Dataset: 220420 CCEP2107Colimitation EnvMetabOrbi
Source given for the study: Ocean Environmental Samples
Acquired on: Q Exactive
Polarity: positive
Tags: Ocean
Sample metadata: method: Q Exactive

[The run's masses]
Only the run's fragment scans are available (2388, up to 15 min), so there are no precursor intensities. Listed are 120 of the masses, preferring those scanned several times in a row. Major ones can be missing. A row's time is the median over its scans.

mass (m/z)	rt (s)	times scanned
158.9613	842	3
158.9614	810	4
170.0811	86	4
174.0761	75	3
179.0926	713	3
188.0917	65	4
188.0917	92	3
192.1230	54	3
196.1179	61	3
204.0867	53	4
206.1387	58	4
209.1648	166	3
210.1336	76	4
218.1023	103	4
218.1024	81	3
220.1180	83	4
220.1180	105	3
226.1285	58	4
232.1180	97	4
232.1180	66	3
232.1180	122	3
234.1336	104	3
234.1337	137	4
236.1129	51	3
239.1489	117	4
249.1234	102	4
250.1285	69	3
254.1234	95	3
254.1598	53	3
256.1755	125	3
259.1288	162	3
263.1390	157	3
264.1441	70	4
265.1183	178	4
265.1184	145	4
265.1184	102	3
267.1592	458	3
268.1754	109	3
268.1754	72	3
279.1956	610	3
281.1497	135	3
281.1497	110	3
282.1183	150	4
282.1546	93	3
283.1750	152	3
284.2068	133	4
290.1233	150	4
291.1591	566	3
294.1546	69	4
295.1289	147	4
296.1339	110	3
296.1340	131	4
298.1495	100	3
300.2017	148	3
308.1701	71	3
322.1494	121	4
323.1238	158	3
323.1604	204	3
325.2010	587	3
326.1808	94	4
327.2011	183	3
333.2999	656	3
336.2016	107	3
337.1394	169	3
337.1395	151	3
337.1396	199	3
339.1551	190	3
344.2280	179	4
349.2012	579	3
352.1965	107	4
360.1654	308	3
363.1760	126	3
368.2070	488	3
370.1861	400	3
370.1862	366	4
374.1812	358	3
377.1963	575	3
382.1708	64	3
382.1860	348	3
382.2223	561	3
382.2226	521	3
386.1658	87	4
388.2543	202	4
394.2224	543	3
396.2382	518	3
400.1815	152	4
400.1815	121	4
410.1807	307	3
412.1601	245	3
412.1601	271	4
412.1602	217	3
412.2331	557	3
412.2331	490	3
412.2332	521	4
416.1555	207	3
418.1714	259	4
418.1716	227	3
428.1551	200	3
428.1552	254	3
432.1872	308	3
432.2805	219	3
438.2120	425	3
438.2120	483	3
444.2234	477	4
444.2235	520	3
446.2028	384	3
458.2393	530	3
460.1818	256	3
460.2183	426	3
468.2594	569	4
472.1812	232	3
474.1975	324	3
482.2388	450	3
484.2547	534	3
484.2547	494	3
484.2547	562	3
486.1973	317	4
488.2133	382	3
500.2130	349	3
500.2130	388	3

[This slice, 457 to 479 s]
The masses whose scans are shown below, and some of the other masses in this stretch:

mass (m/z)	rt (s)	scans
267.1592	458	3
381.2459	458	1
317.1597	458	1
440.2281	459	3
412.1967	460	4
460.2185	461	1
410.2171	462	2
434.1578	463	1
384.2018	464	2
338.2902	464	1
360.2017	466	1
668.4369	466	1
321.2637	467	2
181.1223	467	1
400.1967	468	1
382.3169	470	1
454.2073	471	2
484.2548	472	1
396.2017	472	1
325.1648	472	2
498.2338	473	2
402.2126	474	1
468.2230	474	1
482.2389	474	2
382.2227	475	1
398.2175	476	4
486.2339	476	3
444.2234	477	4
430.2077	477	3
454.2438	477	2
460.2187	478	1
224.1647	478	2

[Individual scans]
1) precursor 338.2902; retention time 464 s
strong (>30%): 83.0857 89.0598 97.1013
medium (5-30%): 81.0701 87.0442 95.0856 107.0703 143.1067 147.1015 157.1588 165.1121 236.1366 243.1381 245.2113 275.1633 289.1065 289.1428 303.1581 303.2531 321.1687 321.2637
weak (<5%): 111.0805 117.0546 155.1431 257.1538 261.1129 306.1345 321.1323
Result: [M+NH4]+ of C17H36O5; a weak lead is 11-[2-[2-(2-hydroxyethoxy)ethoxy]ethoxy]undecan-1-ol, OCCCCCCCCCCCOCCOCCOCCO or something close to it. (p = 0.50).
Annotated peaks:
  81.0701 = C6H9+
  83.0857 = C6H11+
  87.0442 = C4H7O2+
  95.0856 = C7H11+
  97.1013 = C7H13+
  107.0703 = C4H11O3+
  111.0805 = C7H11O+
  143.1067 = C8H15O2+
  147.1015 = C7H15O3+
  155.1431 = C10H19O+
  157.1588 = C10H21O+
  165.1121 = C7H17O4+ loss of C10H23NO
  245.2113 = C14H29O3+
  303.2531 = C17H35O4+ loss of H2O + NH3
  321.2637 = C17H37O5+ loss of NH3

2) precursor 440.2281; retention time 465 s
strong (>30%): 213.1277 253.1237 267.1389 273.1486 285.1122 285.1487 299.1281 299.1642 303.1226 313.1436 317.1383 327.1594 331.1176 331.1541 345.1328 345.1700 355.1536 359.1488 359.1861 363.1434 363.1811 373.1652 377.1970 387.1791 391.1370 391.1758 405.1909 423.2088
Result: C22H34NO8+; most likely C22H30O8 as [M+NH4]+. No structure assigned. (p = 0.99).
Annotated peaks:
  213.1277 = C15H17O+
  273.1486 = C17H21O3+ loss of C5H13NO5
  299.1642 = C19H23O3+
  313.1436 = C19H21O4+
  327.1594 = C20H23O4+
  331.1541 = C19H23O5+
  345.1328 = C19H21O6+
  345.1700 = C20H25O5+
  355.1536 = C21H23O5+
  359.1488 = C20H23O6+
  359.1861 = C21H27O5+
  363.1434 = C19H23O7+
  363.1811 = C20H27O6+ loss of C2H7NO2
  373.1652 = C21H25O6+
  377.1970 = C21H29O6+ loss of CH5NO2
  387.1791 = C22H27O6+ loss of 2 H2O + NH3
  391.1758 = C21H27O7+
  405.1909 = C22H29O7+ loss of H2O + NH3

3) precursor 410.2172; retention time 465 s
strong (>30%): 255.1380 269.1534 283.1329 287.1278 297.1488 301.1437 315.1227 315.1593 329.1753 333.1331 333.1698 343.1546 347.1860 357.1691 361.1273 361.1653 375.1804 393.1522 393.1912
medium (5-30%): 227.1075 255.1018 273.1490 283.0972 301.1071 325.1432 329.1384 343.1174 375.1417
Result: C21H32NO7+; most likely C21H28O7 as [M+NH4]+. No structure assigned. (p = 0.99).
Annotated peaks:
  269.1534 = C18H21O2+
  273.1490 = C17H21O3+ loss of C4H11NO4
  283.1329 = C18H19O3+
  297.1488 = C19H21O3+
  301.1437 = C18H21O4+
  315.1227 = C18H19O5+
  315.1593 = C19H23O4+
  325.1432 = C20H21O4+
  329.1384 = C19H21O5+
  329.1753 = C20H25O4+
  333.1331 = C18H21O6+
  333.1698 = C19H25O5+ loss of C2H7NO2
  343.1546 = C20H23O5+
  347.1860 = C20H27O5+ loss of CH5NO2
  357.1691 = C21H25O5+ loss of 2 H2O + NH3
  361.1653 = C20H25O6+
  375.1804 = C21H27O6+ loss of H2O + NH3
  393.1912 = C21H29O7+ loss of NH3

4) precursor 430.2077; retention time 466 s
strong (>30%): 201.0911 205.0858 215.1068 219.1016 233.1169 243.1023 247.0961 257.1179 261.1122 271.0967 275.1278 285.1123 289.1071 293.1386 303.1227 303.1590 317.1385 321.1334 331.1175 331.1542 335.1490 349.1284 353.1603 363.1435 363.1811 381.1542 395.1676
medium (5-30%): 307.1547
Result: C20H32NO9+; most likely C20H28O9 as [M+NH4]+. No structure assigned. (p = 0.96).
Annotated peaks:
  201.0911 = C13H13O2+
  205.0858 = C12H13O3+
  215.1068 = C14H15O2+
  219.1016 = C13H15O3+
  233.1169 = C14H17O3+ loss of C6H15NO6
  285.1123 = C17H17O4+
  293.1386 = C16H21O5+ loss of C4H11NO4
  303.1227 = C17H19O5+
  303.1590 = C18H23O4+
  307.1547 = C17H23O5+ loss of C3H9NO4
  317.1385 = C18H21O5+
  321.1334 = C17H21O6+
  331.1175 = C18H19O6+
  331.1542 = C19H23O5+
  335.1490 = C18H23O6+
  349.1284 = C18H21O7+
  353.1603 = C18H25O7+ loss of C2H7NO2
  363.1435 = C19H23O7+
  381.1542 = C19H25O8+

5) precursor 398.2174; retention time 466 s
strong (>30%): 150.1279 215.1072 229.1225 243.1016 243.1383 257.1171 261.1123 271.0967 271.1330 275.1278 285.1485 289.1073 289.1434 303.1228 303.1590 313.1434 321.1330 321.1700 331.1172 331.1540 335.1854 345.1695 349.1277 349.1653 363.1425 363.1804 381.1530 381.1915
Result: Composition C20H32NO7+; not identified further. (p = 1.00).
Annotated peaks:
  150.1279 = C10H16N+
  215.1072 = C14H15O2+
  271.1330 = C17H19O3+
  285.1485 = C18H21O3+
  289.1434 = C17H21O4+
  303.1228 = C17H19O5+
  303.1590 = C18H23O4+
  313.1434 = C19H21O4+
  321.1330 = C17H21O6+
  321.1700 = C18H25O5+ loss of C2H7NO2
  331.1540 = C19H23O5+
  335.1854 = C19H27O5+ loss of CH5NO2
  345.1695 = C20H25O5+ loss of 2 H2O + NH3
  349.1653 = C19H25O6+
  363.1804 = C20H27O6+ loss of H2O + NH3
  381.1915 = C20H29O7+ loss of NH3

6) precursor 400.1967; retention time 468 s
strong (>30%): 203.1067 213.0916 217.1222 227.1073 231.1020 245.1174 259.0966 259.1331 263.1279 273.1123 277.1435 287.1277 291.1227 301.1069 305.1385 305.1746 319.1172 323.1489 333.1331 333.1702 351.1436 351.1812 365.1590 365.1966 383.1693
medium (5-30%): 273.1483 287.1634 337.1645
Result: C19H30NO8+; most likely C19H26O8 as [M+NH4]+. No structure assigned. (p = 0.99).
Annotated peaks:
  203.1067 = C13H15O2+ loss of C6H15NO6
  213.0916 = C14H13O2+
  217.1222 = C14H17O2+ loss of C5H13NO6
  259.1331 = C16H19O3+
  263.1279 = C15H19O4+ loss of C4H11NO4
  273.1123 = C16H17O4+
  273.1483 = C17H21O3+
  277.1435 = C16H21O4+ loss of C3H9NO4
  287.1277 = C17H19O4+
  287.1634 = C18H23O3+
  291.1227 = C16H19O5+
  301.1069 = C17H17O5+
  305.1385 = C17H21O5+
  305.1746 = C18H25O4+ loss of CH5NO4
  319.1172 = C17H19O6+
  323.1489 = C17H23O6+ loss of C2H7NO2
  333.1331 = C18H21O6+
  337.1645 = C18H25O6+ loss of CH5NO2
  351.1436 = C18H23O7+
  365.1590 = C19H25O7+ loss of H2O + NH3
  383.1693 = C19H27O8+ loss of NH3

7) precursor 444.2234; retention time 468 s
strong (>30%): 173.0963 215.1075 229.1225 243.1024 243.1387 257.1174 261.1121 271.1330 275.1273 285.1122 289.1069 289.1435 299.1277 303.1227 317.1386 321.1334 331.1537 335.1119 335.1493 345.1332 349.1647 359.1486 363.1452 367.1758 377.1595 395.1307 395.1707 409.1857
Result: C21H34NO9+; most likely C21H30O9 as [M+NH4]+. No structure assigned. (p = 0.98).
Annotated peaks:
  173.0963 = C12H13O+
  215.1075 = C14H15O2+
  229.1225 = C15H17O2+
  243.1024 = C15H15O3+
  243.1387 = C16H19O2+
  299.1277 = C18H19O4+
  317.1386 = C18H21O5+
  331.1537 = C19H23O5+
  335.1493 = C18H23O6+
  345.1332 = C19H21O6+
  349.1647 = C19H25O6+
  359.1486 = C20H23O6+
  363.1452 = C19H23O7+
  367.1758 = C19H27O7+ loss of C2H7NO2
  377.1595 = C20H25O7+
  395.1707 = C20H27O8+
  409.1857 = C21H29O8+ loss of H2O + NH3

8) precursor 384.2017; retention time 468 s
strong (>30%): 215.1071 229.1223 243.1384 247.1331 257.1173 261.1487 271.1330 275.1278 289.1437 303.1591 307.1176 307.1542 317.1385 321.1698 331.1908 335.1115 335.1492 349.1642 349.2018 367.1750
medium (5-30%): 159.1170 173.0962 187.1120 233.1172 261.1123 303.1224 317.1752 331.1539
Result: C19H30NO7+; most likely C19H26O7 as [M+NH4]+. No structure assigned. (p = 0.97).
Annotated peaks:
  159.1170 = C12H15+
  173.0962 = C12H13O+
  187.1120 = C13H15O+ loss of C6H15NO6
  233.1172 = C14H17O3+ loss of C5H13NO4
  243.1384 = C16H19O2+
  247.1331 = C15H19O3+ loss of C4H11NO4
  257.1173 = C16H17O3+
  261.1487 = C16H21O3+ loss of C3H9NO4
  271.1330 = C17H19O3+
  275.1278 = C16H19O4+
  289.1437 = C17H21O4+
  303.1224 = C17H19O5+
  303.1591 = C18H23O4+
  307.1176 = C16H19O6+
  307.1542 = C17H23O5+ loss of C2H7NO2
  317.1385 = C18H21O5+
  321.1698 = C18H25O5+ loss of CH5NO2
  331.1539 = C19H23O5+ loss of 2 H2O + NH3
  335.1492 = C18H23O6+
  349.1642 = C19H25O6+ loss of H2O + NH3
  367.1750 = C19H27O7+ loss of NH3

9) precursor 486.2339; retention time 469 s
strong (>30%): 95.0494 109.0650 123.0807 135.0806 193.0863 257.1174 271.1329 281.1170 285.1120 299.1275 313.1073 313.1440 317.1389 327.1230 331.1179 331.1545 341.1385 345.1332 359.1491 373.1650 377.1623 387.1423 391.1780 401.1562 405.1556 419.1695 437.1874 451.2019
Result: C23H36NO10+; most likely C23H32O10 as [M+NH4]+. No structure assigned. (p = 0.94).
Annotated peaks:
  95.0494 = C6H7O+
  109.0650 = C7H9O+
  123.0807 = C8H11O+
  135.0806 = C9H11O+
  193.0863 = C11H13O3+
  257.1174 = C16H17O3+
  341.1385 = C20H21O5+
  359.1491 = C20H23O6+
  373.1650 = C21H25O6+
  405.1556 = C21H25O8+
  419.1695 = C22H27O8+

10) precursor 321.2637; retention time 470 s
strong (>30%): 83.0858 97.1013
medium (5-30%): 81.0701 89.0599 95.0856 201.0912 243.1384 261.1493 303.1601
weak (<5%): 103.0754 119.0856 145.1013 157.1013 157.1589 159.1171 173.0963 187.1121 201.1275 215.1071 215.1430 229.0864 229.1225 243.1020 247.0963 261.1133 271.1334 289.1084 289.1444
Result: Elutes with scan 1, and the two masses fit one molecule, C17H36O5, as [M+NH4]+ there and [M+H]+ here. So this ion is probably C17H37O5+.
Annotated peaks:
  81.0701 = C6H9+
  83.0858 = C6H11+
  95.0856 = C7H11+
  97.1013 = C7H13+
  103.0754 = C5H11O2+
  157.1589 = C10H21O+ loss of C7H16O4

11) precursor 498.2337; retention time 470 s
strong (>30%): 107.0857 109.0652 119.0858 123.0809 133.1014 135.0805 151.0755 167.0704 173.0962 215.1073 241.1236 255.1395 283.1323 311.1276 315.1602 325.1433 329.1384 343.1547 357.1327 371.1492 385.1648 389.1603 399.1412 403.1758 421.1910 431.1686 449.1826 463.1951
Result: Composition C24H36NO10+; not identified further. (p = 1.00).
Annotated peaks:
  107.0857 = C8H11+
  109.0652 = C7H9O+
  119.0858 = C9H11+
  123.0809 = C8H11O+
  133.1014 = C10H13+
  135.0805 = C9H11O+
  151.0755 = C9H11O2+
  167.0704 = C9H11O3+
  173.0962 = C12H13O+
  215.1073 = C14H15O2+
  315.1602 = C19H23O4+ loss of C5H13NO6
  371.1492 = C21H23O6+
  385.1648 = C22H25O6+
  389.1603 = C21H25O7+
  403.1758 = C22H27O7+
  449.1826 = C23H29O9+
  463.1951 = C24H31O9+ loss of H2O + NH3

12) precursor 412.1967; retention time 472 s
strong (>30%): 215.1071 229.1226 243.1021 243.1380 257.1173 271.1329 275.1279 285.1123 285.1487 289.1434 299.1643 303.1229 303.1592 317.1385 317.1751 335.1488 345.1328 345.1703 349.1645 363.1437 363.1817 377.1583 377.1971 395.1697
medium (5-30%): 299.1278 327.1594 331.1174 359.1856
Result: C20H30NO8+; most likely C20H26O8 as [M+NH4]+. No structure assigned. (p = 0.98).
Annotated peaks:
  215.1071 = C14H15O2+ loss of C6H15NO6
  229.1226 = C15H17O2+ loss of C5H13NO6
  243.1380 = C16H19O2+ loss of C4H11NO6
  271.1329 = C17H19O3+
  275.1279 = C16H19O4+ loss of C4H11NO4
  285.1123 = C17H17O4+
  285.1487 = C18H21O3+
  289.1434 = C17H21O4+ loss of C3H9NO4
  299.1278 = C18H19O4+
  299.1643 = C19H23O3+
  303.1229 = C17H19O5+
  303.1592 = C18H23O4+ loss of C2H7NO4
  317.1385 = C18H21O5+
  317.1751 = C19H25O4+ loss of CH5NO4
  331.1174 = C18H19O6+
  335.1488 = C18H23O6+ loss of C2H7NO2
  345.1328 = C19H21O6+
  349.1645 = C19H25O6+ loss of CH5NO2
  363.1437 = C19H23O7+
  395.1697 = C20H27O8+ loss of NH3

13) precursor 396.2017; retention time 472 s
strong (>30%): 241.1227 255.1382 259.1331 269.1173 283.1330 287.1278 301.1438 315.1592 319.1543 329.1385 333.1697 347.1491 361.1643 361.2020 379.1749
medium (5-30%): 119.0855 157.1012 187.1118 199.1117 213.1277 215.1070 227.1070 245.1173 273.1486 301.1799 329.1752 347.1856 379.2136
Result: C20H30NO7+; most likely C20H26O7 as [M+NH4]+. No structure assigned. (p = 0.97).
Annotated peaks:
  119.0855 = C9H11+
  157.1012 = C12H13+
  187.1118 = C13H15O+
  199.1117 = C14H15O+ loss of C6H15NO6
  213.1277 = C15H17O+ loss of C5H13NO6
  215.1070 = C14H15O2+ loss of C6H15NO5
  245.1173 = C15H17O3+ loss of C5H13NO4
  255.1382 = C17H19O2+
  259.1331 = C16H19O3+ loss of C4H11NO4
  269.1173 = C17H17O3+
  273.1486 = C17H21O3+ loss of C3H9NO4
  283.1330 = C18H19O3+
  287.1278 = C17H19O4+
  301.1438 = C18H21O4+
  301.1799 = C19H25O3+ loss of CH5NO4
  315.1592 = C19H23O4+
  319.1543 = C18H23O5+ loss of C2H7NO2
  329.1385 = C19H21O5+
  333.1697 = C19H25O5+ loss of CH5NO2
  347.1491 = C19H23O6+
  361.1643 = C20H25O6+ loss of H2O + NH3
  379.1749 = C20H27O7+ loss of NH3

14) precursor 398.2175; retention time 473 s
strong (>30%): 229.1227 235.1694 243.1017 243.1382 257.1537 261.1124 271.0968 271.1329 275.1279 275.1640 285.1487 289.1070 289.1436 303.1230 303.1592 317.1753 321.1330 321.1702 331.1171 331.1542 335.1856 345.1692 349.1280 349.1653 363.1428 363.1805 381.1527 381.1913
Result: C20H32NO7+; most likely C20H28O7 as [M+NH4]+. No structure assigned. (p = 0.99).
Annotated peaks:
  235.1694 = C15H23O2+ loss of C5H9NO5
  257.1537 = C17H21O2+
  271.1329 = C17H19O3+
  275.1640 = C17H23O3+ loss of C3H9NO4
  285.1487 = C18H21O3+
  289.1436 = C17H21O4+
  303.1230 = C17H19O5+
  303.1592 = C18H23O4+
  317.1753 = C19H25O4+
  321.1330 = C17H21O6+
  321.1702 = C18H25O5+ loss of C2H7NO2
  331.1542 = C19H23O5+
  335.1856 = C19H27O5+ loss of CH5NO2
  345.1692 = C20H25O5+ loss of 2 H2O + NH3
  349.1653 = C19H25O6+
  363.1805 = C20H27O6+ loss of H2O + NH3
  381.1913 = C20H29O7+ loss of NH3

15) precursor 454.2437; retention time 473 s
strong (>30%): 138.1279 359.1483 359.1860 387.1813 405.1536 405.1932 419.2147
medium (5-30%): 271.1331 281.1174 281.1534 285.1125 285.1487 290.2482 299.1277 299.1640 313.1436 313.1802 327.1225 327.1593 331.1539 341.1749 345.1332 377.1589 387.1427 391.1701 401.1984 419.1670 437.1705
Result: Composition C23H36NO8+; not identified further. (p = 1.00).
Annotated peaks:
  290.2482 = C19H32NO+ loss of C4H4O7
  313.1802 = C20H25O3+
  327.1593 = C20H23O4+
  341.1749 = C21H25O4+
  359.1483 = C20H23O6+
  359.1860 = C21H27O5+
  377.1589 = C20H25O7+
  387.1813 = C22H27O6+

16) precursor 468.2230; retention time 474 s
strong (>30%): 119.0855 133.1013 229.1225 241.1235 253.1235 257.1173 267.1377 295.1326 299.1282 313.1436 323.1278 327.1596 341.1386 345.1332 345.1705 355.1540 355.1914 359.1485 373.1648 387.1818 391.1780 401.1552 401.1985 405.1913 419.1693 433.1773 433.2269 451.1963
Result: C23H34NO9+; most likely C23H30O9 as [M+NH4]+. No structure assigned. (p = 0.95).
Annotated peaks:
  119.0855 = C9H11+
  133.1013 = C10H13+
  229.1225 = C15H17O2+
  257.1173 = C16H17O3+
  323.1278 = C20H19O4+
  327.1596 = C20H23O4+
  341.1386 = C20H21O5+
  345.1705 = C20H25O5+ loss of C3H9NO4
  355.1540 = C21H23O5+
  355.1914 = C22H27O4+
  359.1485 = C20H23O6+
  373.1648 = C21H25O6+
  387.1818 = C22H27O6+
  405.1913 = C22H29O7+ loss of CH5NO2
  419.1693 = C22H27O8+
  451.1963 = C23H31O9+ loss of NH3

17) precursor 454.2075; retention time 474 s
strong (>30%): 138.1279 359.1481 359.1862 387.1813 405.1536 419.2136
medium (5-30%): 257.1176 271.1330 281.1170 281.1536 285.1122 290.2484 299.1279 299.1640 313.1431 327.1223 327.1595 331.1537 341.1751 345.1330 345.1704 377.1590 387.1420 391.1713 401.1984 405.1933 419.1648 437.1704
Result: Composition C22H32NO9+; not identified further. (p = 1.00).
Annotated peaks:
  257.1176 = C16H17O3+ loss of C6H15NO6
  271.1330 = C17H19O3+ loss of C5H13NO6
  281.1536 = C19H21O2+
  299.1640 = C19H23O3+ loss of C3H9NO6
  313.1431 = C19H21O4+
  327.1223 = C19H19O5+
  327.1595 = C20H23O4+
  331.1537 = C19H23O5+ loss of C3H9NO4
  341.1751 = C21H25O4+
  345.1330 = C19H21O6+
  345.1704 = C20H25O5+ loss of C2H7NO4
  359.1481 = C20H23O6+
  359.1862 = C21H27O5+ loss of CH5NO4
  377.1590 = C20H25O7+ loss of C2H7NO2
  405.1536 = C21H25O8+

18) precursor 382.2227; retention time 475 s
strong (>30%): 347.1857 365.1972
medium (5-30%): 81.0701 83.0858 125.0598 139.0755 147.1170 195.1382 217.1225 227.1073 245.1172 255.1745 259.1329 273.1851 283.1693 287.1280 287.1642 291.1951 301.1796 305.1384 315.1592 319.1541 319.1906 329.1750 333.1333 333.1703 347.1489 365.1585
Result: C20H32NO6+; most likely C20H28O6 as [M+NH4]+. No structure assigned. (p = 0.99).
Annotated peaks:
  81.0701 = C6H9+
  83.0858 = C6H11+
  125.0598 = C7H9O2+
  139.0755 = C8H11O2+
  147.1170 = C11H15+
  195.1382 = C12H19O2+ loss of C8H13NO4
  217.1225 = C14H17O2+ loss of C6H15NO4
  255.1745 = C18H23O+
  273.1851 = C18H25O2+ loss of C2H7NO4
  283.1693 = C19H23O2+
  287.1280 = C17H19O4+
  287.1642 = C18H23O3+
  291.1951 = C18H27O3+ loss of C2H5NO3
  301.1796 = C19H25O3+
  305.1384 = C17H21O5+
  315.1592 = C19H23O4+
  319.1541 = C18H23O5+
  319.1906 = C19H27O4+ loss of CH5NO2
  329.1750 = C20H25O4+ loss of 2 H2O + NH3
  333.1703 = C19H25O5+
  347.1857 = C20H27O5+ loss of H2O + NH3
  365.1972 = C20H29O6+ loss of NH3

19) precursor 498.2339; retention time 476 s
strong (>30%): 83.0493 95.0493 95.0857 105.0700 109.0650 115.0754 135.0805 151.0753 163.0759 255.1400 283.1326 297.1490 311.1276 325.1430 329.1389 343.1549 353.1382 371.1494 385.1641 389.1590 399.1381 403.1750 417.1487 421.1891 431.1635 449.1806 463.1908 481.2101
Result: C24H36NO10+; most likely C24H32O10 as [M+NH4]+. No structure assigned. (p = 0.96).
Annotated peaks:
  83.0493 = C5H7O+
  95.0493 = C6H7O+
  95.0857 = C7H11+
  105.0700 = C8H9+
  109.0650 = C7H9O+
  115.0754 = C6H11O2+
  135.0805 = C9H11O+
  151.0753 = C9H11O2+
  163.0759 = C10H11O2+
  353.1382 = C21H21O5+
  371.1494 = C21H23O6+
  385.1641 = C22H25O6+
  389.1590 = C21H25O7+
  403.1750 = C22H27O7+
  449.1806 = C23H29O9+

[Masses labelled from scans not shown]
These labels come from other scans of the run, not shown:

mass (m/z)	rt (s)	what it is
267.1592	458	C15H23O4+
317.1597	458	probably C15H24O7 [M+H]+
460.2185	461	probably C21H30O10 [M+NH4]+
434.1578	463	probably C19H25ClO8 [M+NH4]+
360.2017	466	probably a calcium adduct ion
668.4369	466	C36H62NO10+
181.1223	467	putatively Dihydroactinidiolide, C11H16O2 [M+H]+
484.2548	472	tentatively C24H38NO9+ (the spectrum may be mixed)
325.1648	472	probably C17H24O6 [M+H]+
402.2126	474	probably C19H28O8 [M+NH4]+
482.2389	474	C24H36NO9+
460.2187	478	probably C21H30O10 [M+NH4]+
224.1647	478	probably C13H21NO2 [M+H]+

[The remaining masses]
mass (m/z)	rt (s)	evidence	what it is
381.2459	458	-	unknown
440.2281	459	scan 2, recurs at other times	probably C22H30O8 [M+NH4]+ (perhaps background, or a peak's tail)
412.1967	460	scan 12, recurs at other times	probably C20H26O8 [M+NH4]+ (perhaps background, or a peak's tail)
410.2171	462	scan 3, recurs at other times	probably C21H28O7 [M+NH4]+ (perhaps background, or a peak's tail)
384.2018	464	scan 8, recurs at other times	probably C19H26O7 [M+NH4]+ (perhaps background, or a peak's tail)
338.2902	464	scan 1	tentatively 11-[2-[2-(2-hydroxyethoxy)ethoxy]ethoxy]undecan-1-ol or an isomer, C17H36O5 [M+NH4]+, usually a lab contaminant
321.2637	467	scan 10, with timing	probably [M+H]+ of the molecule that gives 338.2902 (C17H36O5), usually a lab contaminant
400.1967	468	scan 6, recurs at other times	probably C19H26O8 [M+NH4]+ (perhaps background, or a peak's tail)
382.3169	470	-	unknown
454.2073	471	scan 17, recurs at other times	C22H32NO9+ (perhaps background, or a peak's tail)
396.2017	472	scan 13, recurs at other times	probably C20H26O7 [M+NH4]+ (perhaps background, or a peak's tail)
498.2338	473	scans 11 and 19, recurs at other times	probably C24H32O10 [M+NH4]+ (perhaps background, or a peak's tail)
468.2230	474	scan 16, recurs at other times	probably C23H30O9 [M+NH4]+ (perhaps background, or a peak's tail)
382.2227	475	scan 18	probably C20H28O6 [M+NH4]+
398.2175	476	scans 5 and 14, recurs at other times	probably C20H28O7 [M+NH4]+ (perhaps background, or a peak's tail)
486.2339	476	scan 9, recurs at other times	probably C23H32O10 [M+NH4]+ (perhaps background, or a peak's tail)
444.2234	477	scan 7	probably C21H30O9 [M+NH4]+
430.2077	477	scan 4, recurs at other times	probably C20H28O9 [M+NH4]+ (perhaps background, or a peak's tail)
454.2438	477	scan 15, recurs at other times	C23H36NO8+ (perhaps background, or a peak's tail)

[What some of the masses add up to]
- At 464 s, 2 masses probably come from one molecule, tentatively 11-[2-[2-(2-hydroxyethoxy)ethoxy]ethoxy]undecan-1-ol or an isomer (C17H36O5), usually a lab contaminant: 338.2902 [M+NH4]+ and 321.2637 [M+H]+.